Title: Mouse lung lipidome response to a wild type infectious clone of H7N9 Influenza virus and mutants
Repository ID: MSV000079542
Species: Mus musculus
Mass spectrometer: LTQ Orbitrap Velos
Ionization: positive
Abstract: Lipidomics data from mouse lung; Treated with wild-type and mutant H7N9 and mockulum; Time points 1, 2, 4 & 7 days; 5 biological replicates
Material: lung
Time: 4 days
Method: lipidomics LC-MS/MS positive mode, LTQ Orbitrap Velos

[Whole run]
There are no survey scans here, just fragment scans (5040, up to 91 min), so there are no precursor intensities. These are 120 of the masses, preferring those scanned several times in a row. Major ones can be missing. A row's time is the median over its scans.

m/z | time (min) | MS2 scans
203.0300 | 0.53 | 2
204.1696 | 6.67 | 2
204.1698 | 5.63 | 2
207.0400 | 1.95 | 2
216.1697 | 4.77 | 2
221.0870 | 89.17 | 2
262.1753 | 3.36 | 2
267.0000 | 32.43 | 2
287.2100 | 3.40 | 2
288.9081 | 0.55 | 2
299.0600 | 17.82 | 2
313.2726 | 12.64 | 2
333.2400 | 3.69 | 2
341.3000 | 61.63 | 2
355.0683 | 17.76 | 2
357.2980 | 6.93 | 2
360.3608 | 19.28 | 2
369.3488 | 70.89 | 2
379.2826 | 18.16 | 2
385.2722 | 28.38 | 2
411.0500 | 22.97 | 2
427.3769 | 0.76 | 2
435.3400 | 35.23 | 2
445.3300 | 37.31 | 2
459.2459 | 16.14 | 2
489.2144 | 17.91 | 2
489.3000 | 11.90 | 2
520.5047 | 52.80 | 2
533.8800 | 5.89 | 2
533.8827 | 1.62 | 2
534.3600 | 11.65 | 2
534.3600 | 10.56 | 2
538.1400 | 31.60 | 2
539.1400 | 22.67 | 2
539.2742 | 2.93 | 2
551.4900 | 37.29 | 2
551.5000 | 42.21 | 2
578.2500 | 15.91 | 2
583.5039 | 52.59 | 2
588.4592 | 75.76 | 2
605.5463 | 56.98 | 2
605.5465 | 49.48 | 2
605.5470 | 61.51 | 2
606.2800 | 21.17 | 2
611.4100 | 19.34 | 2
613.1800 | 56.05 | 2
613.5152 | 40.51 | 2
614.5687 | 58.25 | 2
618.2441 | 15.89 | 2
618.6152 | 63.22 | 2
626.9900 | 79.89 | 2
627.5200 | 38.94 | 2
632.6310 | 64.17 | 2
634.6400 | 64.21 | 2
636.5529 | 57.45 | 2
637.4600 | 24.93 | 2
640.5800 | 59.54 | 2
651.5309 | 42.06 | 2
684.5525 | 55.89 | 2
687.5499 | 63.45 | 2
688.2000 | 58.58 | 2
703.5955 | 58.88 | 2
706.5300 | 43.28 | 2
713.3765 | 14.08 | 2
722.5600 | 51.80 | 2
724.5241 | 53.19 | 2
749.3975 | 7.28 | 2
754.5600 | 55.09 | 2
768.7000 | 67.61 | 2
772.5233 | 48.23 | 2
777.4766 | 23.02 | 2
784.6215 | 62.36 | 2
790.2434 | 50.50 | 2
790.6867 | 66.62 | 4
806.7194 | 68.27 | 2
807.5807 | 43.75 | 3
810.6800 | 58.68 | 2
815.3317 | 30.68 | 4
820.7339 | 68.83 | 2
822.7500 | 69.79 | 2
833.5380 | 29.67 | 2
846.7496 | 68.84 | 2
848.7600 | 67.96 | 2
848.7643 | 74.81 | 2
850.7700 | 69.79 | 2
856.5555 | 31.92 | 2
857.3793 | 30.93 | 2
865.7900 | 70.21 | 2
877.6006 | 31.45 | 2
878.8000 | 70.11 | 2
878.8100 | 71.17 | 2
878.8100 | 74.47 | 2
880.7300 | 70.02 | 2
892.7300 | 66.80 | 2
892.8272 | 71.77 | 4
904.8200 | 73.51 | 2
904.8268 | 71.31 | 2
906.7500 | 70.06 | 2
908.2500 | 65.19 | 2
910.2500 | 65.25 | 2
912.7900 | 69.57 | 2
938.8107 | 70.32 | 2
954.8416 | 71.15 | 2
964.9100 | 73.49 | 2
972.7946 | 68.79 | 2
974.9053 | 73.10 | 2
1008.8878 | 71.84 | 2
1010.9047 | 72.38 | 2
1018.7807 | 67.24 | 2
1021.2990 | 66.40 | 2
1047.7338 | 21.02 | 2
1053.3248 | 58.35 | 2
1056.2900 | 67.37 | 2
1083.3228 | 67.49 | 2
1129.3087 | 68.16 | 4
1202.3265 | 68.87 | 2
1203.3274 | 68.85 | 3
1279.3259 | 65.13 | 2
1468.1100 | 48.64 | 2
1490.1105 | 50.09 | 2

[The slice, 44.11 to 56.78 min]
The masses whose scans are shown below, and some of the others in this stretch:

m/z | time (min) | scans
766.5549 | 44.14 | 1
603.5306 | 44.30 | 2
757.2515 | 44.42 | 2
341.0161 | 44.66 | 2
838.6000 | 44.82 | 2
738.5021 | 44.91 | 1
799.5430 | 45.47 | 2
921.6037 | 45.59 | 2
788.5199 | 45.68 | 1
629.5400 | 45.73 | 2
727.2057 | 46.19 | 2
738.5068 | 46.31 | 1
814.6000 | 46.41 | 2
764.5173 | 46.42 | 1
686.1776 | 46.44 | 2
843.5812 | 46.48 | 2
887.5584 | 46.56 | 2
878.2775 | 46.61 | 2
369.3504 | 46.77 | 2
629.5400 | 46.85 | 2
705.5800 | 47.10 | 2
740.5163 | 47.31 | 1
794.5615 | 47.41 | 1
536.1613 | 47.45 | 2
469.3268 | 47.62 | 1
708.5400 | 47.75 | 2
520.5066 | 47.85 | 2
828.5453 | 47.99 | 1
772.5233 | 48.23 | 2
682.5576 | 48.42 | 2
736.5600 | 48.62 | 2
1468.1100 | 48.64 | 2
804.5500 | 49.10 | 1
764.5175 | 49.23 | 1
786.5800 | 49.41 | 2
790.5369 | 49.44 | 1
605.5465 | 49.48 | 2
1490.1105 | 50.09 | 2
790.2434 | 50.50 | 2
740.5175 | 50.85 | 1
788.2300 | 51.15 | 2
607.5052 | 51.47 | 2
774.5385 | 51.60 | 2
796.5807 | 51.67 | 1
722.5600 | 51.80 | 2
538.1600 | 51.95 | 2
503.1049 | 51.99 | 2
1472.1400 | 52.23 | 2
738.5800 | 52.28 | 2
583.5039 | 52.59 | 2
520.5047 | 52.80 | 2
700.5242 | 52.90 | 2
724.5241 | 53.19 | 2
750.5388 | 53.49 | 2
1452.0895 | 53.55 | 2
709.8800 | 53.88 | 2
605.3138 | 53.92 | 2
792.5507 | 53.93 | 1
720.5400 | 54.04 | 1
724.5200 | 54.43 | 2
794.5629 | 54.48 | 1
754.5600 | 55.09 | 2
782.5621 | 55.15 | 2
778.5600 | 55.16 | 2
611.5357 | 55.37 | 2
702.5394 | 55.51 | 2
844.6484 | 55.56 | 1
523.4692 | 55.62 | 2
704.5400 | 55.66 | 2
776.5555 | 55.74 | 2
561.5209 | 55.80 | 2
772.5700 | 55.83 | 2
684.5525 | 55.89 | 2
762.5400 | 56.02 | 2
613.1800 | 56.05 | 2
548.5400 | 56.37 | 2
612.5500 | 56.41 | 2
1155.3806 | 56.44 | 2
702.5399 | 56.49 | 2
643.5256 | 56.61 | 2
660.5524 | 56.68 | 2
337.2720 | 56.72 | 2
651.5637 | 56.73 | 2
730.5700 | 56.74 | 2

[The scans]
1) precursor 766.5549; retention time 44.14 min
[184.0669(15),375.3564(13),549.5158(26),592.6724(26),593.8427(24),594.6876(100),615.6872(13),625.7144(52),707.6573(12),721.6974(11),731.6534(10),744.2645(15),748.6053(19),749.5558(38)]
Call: Best ion formula, uncertain: C40H81NO10P+. Some main peaks are unassigned, so the spectrum may be mixed.

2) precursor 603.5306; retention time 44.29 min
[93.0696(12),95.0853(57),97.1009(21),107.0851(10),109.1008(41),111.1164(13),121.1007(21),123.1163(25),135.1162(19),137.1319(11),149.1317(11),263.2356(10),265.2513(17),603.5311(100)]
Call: Ion C39H71O4+, likely [M+H-H2O]+ of C39H72O5; structure open. Confidence 0.92. Class: Glycerolipids.

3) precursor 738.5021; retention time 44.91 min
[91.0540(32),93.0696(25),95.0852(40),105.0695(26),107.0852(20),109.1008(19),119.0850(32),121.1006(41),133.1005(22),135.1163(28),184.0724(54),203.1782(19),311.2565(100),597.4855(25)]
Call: Composition C41H73NO8P+; not identified further. Confidence 1.00. Class: Glycerophospholipids.

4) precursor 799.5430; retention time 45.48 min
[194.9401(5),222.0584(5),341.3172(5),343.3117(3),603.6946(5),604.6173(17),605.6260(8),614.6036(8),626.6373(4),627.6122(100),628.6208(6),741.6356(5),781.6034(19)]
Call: Best ion formula, uncertain: C44H80O10P+. This ion alone may not settle the call.

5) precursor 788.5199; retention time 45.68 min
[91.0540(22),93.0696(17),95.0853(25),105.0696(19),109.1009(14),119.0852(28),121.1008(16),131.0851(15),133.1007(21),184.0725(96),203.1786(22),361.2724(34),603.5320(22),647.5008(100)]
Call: Composition C45H75NO8P+; not identified further. Confidence 1.00. Class: Glycerophospholipids.

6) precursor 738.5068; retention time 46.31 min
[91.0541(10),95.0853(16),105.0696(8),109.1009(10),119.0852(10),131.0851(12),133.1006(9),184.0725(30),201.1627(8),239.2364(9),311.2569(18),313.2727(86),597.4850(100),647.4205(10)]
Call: Composition C41H73NO8P+; not identified further. Confidence 1.00. Class: Glycerophospholipids.

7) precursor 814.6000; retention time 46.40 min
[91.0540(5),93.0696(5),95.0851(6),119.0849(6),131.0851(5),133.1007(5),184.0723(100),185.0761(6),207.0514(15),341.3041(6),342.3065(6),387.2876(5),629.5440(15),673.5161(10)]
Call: Small ions: 119.0849 C9H11+, 95.0851 C7H11+, 91.0540 C7H7+. No formula scored well. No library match.

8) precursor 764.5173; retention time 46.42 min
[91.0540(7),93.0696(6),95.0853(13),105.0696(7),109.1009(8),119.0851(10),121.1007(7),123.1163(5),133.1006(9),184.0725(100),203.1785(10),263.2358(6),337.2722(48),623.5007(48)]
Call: Composition C43H75NO8P+; not identified further. Confidence 1.00. Class: Glycerophospholipids.

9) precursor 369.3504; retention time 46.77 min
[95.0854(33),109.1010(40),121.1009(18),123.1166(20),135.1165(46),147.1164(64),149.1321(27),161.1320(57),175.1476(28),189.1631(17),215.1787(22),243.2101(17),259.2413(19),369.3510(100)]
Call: Composition C27H45+; not identified further. Confidence 1.00. Class: Steroids and steroid derivatives.

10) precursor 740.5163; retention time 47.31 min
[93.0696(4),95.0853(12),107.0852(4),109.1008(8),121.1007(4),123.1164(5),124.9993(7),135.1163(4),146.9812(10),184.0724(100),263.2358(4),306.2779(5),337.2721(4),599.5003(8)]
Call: Composition C41H75NO8P+; not identified further. Confidence 1.00. Class: Glycerophospholipids.

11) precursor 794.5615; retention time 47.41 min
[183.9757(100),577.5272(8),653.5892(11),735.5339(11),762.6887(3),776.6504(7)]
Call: Best ion formula, uncertain: C45H81NO8P+. This scan alone may not settle the call. Confidence 0.70.

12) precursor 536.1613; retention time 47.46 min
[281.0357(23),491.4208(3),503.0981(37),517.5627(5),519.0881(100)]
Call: Reads as siloxane background ion. This scan alone may not settle the call. Confidence 0.93.

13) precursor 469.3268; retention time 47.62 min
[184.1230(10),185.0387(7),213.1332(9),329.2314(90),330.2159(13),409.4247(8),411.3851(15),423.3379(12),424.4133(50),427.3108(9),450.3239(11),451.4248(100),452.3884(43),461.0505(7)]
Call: Best ion formula, uncertain: C28H46NaO4+. This ion alone may not settle the call.

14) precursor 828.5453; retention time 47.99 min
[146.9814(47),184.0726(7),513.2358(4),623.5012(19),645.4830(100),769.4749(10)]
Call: Ion C46H80NNaO8P+, likely [M+Na]+ of C46H80NO8P; structure open. Confidence 0.98. Class: Glycerophospholipids.

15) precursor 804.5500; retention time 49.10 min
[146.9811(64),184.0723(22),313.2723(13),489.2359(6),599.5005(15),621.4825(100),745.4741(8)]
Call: Ion C44H80NNaO8P+, likely [M+Na]+ of C44H80NO8P; structure open. Confidence 0.95. Class: Glycerophospholipids.

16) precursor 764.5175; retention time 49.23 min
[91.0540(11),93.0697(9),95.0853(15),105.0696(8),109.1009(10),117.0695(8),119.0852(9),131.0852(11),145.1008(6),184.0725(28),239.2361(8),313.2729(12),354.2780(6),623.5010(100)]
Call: Composition C43H75NO8P+; not identified further. Confidence 1.00. Class: Glycerophospholipids.

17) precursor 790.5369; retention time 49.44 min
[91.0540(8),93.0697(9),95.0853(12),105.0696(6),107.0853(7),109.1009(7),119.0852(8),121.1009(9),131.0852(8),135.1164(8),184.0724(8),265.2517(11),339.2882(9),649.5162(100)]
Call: Composition C45H77NO8P+; not identified further. Confidence 1.00. Class: Glycerophospholipids.

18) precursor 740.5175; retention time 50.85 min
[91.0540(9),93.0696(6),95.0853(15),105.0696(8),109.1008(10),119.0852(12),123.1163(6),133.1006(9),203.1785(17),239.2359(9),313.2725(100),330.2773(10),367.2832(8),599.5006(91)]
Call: [M+H]+ of PE 36:4, C41H74NO8P (rule-based lipid annotation).

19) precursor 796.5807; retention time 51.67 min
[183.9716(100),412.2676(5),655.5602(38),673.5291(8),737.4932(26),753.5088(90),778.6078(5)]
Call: PE 40:4, C45H82NO8P, [M+H]+; phosphatidylethanolamine by its class-specific fragments. Only the total of carbons and double bonds is known.

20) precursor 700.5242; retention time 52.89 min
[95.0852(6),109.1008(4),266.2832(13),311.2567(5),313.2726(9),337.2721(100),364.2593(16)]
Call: Lipid PE O-34:3 (C39H74NO7P, [M+H]+), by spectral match. Compound class: ether phosphatidylethanolamine.

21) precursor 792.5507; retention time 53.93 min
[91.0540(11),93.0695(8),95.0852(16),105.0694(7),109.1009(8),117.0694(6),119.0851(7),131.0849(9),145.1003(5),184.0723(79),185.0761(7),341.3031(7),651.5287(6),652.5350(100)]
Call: Composition C45H79NO8P+; not identified further. Confidence 0.99. Class: Glycerophospholipids.

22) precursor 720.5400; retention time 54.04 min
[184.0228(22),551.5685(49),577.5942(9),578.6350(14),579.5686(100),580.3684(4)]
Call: Formula candidates: C39H80NO6P2+ 0.19. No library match.

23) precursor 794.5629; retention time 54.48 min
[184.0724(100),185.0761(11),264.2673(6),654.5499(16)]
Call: Composition C45H81NO8P+; not identified further. Confidence 1.00. Class: Glycerophospholipids.

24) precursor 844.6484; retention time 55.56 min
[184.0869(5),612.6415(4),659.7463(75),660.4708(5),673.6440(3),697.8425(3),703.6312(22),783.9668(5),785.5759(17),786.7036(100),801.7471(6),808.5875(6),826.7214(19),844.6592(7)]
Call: Precursor loses C3H9N to 785.5759, C2H8NO4P to 703.6312. No formula scored well. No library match.

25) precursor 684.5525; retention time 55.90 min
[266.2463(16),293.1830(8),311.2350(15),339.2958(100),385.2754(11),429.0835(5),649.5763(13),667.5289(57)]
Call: Precursor loses NH3 to 667.5289. Best ion formula, uncertain: C43H74NO5+. This scan alone may not settle the call.

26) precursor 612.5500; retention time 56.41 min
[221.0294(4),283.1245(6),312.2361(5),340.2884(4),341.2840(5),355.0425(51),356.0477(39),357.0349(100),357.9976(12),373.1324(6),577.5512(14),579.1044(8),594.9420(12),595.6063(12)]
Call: Composition C37H74NO5+; not identified further. This scan alone may not settle the call. Some main peaks are unassigned, so the spectrum may be mixed.

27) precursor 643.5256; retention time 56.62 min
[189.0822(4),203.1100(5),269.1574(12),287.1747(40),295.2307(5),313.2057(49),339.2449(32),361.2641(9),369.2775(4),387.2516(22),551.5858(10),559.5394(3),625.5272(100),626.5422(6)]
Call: Composition C41H71O5+; not identified further. This scan alone may not settle the call. Some main peaks are unassigned, so the spectrum may be mixed.

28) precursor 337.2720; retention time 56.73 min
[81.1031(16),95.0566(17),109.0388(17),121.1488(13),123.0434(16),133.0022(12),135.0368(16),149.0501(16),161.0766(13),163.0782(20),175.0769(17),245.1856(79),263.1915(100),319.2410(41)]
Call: Composition C21H37O3+; not identified further. This scan alone may not settle the call. Some main peaks are unassigned, so the spectrum may be mixed.

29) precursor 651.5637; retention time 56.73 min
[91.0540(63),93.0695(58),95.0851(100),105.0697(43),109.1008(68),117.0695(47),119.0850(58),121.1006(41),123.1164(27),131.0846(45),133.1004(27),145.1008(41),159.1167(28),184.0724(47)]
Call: Small ions: 119.0850 C9H11+, 109.1008 C8H13+, 95.0851 C7H11+, 93.0695 C7H9+, 91.0540 C7H7+. Formula candidates: C39H75N2O5+ 0.72. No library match.

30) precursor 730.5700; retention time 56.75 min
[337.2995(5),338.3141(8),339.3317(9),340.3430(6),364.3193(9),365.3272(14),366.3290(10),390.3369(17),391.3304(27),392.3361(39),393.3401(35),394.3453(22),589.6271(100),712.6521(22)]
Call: Best ion formula, uncertain: C41H81NO7P+.

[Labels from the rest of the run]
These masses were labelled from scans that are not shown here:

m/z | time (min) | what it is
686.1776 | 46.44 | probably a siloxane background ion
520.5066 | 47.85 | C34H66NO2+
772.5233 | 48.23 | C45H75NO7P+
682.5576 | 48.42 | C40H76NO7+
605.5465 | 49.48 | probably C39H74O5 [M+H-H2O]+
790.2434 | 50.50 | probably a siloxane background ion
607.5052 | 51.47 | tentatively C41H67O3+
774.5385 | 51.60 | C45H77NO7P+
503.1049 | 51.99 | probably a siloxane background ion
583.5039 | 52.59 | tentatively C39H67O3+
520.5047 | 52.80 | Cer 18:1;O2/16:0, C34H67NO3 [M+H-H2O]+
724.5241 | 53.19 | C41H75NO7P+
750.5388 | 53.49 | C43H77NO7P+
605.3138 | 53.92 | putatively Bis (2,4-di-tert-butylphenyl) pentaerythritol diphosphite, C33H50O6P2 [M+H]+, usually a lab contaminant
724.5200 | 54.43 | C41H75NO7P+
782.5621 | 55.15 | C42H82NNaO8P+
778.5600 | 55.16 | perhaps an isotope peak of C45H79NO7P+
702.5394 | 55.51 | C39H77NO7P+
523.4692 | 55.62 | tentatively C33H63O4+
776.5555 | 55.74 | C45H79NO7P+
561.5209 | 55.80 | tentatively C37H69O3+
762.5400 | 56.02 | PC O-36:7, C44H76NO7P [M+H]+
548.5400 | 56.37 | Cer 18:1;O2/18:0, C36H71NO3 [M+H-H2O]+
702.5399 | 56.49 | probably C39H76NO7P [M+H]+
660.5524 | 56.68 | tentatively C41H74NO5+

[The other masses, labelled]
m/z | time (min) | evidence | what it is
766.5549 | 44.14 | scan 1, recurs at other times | tentatively C40H81NO10P+ (the spectrum may be mixed) (perhaps background, or a peak's tail)
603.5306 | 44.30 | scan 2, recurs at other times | probably C39H72O5 [M+H-H2O]+ (perhaps background, or a peak's tail)
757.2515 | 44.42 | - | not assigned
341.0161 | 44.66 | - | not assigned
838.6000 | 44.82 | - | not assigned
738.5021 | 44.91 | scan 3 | C41H73NO8P+
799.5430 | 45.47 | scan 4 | tentatively C44H80O10P+
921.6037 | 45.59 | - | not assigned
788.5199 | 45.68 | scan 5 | C45H75NO8P+
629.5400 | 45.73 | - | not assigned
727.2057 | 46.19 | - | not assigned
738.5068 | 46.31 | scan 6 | C41H73NO8P+
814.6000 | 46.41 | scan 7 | not assigned
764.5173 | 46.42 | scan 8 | C43H75NO8P+
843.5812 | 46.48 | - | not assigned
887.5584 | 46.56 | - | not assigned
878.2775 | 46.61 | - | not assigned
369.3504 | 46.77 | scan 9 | C27H45+
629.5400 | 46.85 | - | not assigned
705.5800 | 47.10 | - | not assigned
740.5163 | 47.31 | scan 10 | C41H75NO8P+
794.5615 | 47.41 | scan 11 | tentatively C45H81NO8P+
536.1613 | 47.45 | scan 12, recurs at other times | probably a siloxane background ion (perhaps background, or a peak's tail)
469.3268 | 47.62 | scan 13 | tentatively C28H46NaO4+
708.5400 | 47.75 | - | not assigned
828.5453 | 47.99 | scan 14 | probably C46H80NO8P [M+Na]+
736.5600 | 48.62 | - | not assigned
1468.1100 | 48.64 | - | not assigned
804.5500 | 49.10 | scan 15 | probably C44H80NO8P [M+Na]+
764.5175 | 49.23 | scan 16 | C43H75NO8P+
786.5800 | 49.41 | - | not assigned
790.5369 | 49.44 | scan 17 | C45H77NO8P+
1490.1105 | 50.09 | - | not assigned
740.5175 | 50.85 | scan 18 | PE 36:4, C41H74NO8P [M+H]+
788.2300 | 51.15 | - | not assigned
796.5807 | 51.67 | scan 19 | PE 40:4, C45H82NO8P [M+H]+
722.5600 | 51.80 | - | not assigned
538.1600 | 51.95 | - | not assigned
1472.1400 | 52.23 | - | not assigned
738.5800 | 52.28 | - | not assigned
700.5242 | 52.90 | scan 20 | putatively PE O-34:3, C39H74NO7P [M+H]+
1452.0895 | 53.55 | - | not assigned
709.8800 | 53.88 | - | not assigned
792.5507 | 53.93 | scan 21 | C45H79NO8P+
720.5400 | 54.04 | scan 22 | not assigned
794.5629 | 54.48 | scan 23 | C45H81NO8P+
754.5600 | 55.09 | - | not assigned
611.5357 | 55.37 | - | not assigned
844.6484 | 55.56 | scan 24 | not assigned
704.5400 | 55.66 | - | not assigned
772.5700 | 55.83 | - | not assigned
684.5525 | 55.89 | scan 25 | tentatively C43H74NO5+
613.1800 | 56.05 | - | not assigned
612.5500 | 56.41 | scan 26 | probably C37H74NO5+ (the spectrum may be mixed)
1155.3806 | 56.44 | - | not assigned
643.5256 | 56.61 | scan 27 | probably C41H71O5+ (the spectrum may be mixed)
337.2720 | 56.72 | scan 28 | probably C21H37O3+ (the spectrum may be mixed)
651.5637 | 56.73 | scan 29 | not assigned
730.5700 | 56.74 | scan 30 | tentatively C41H81NO7P+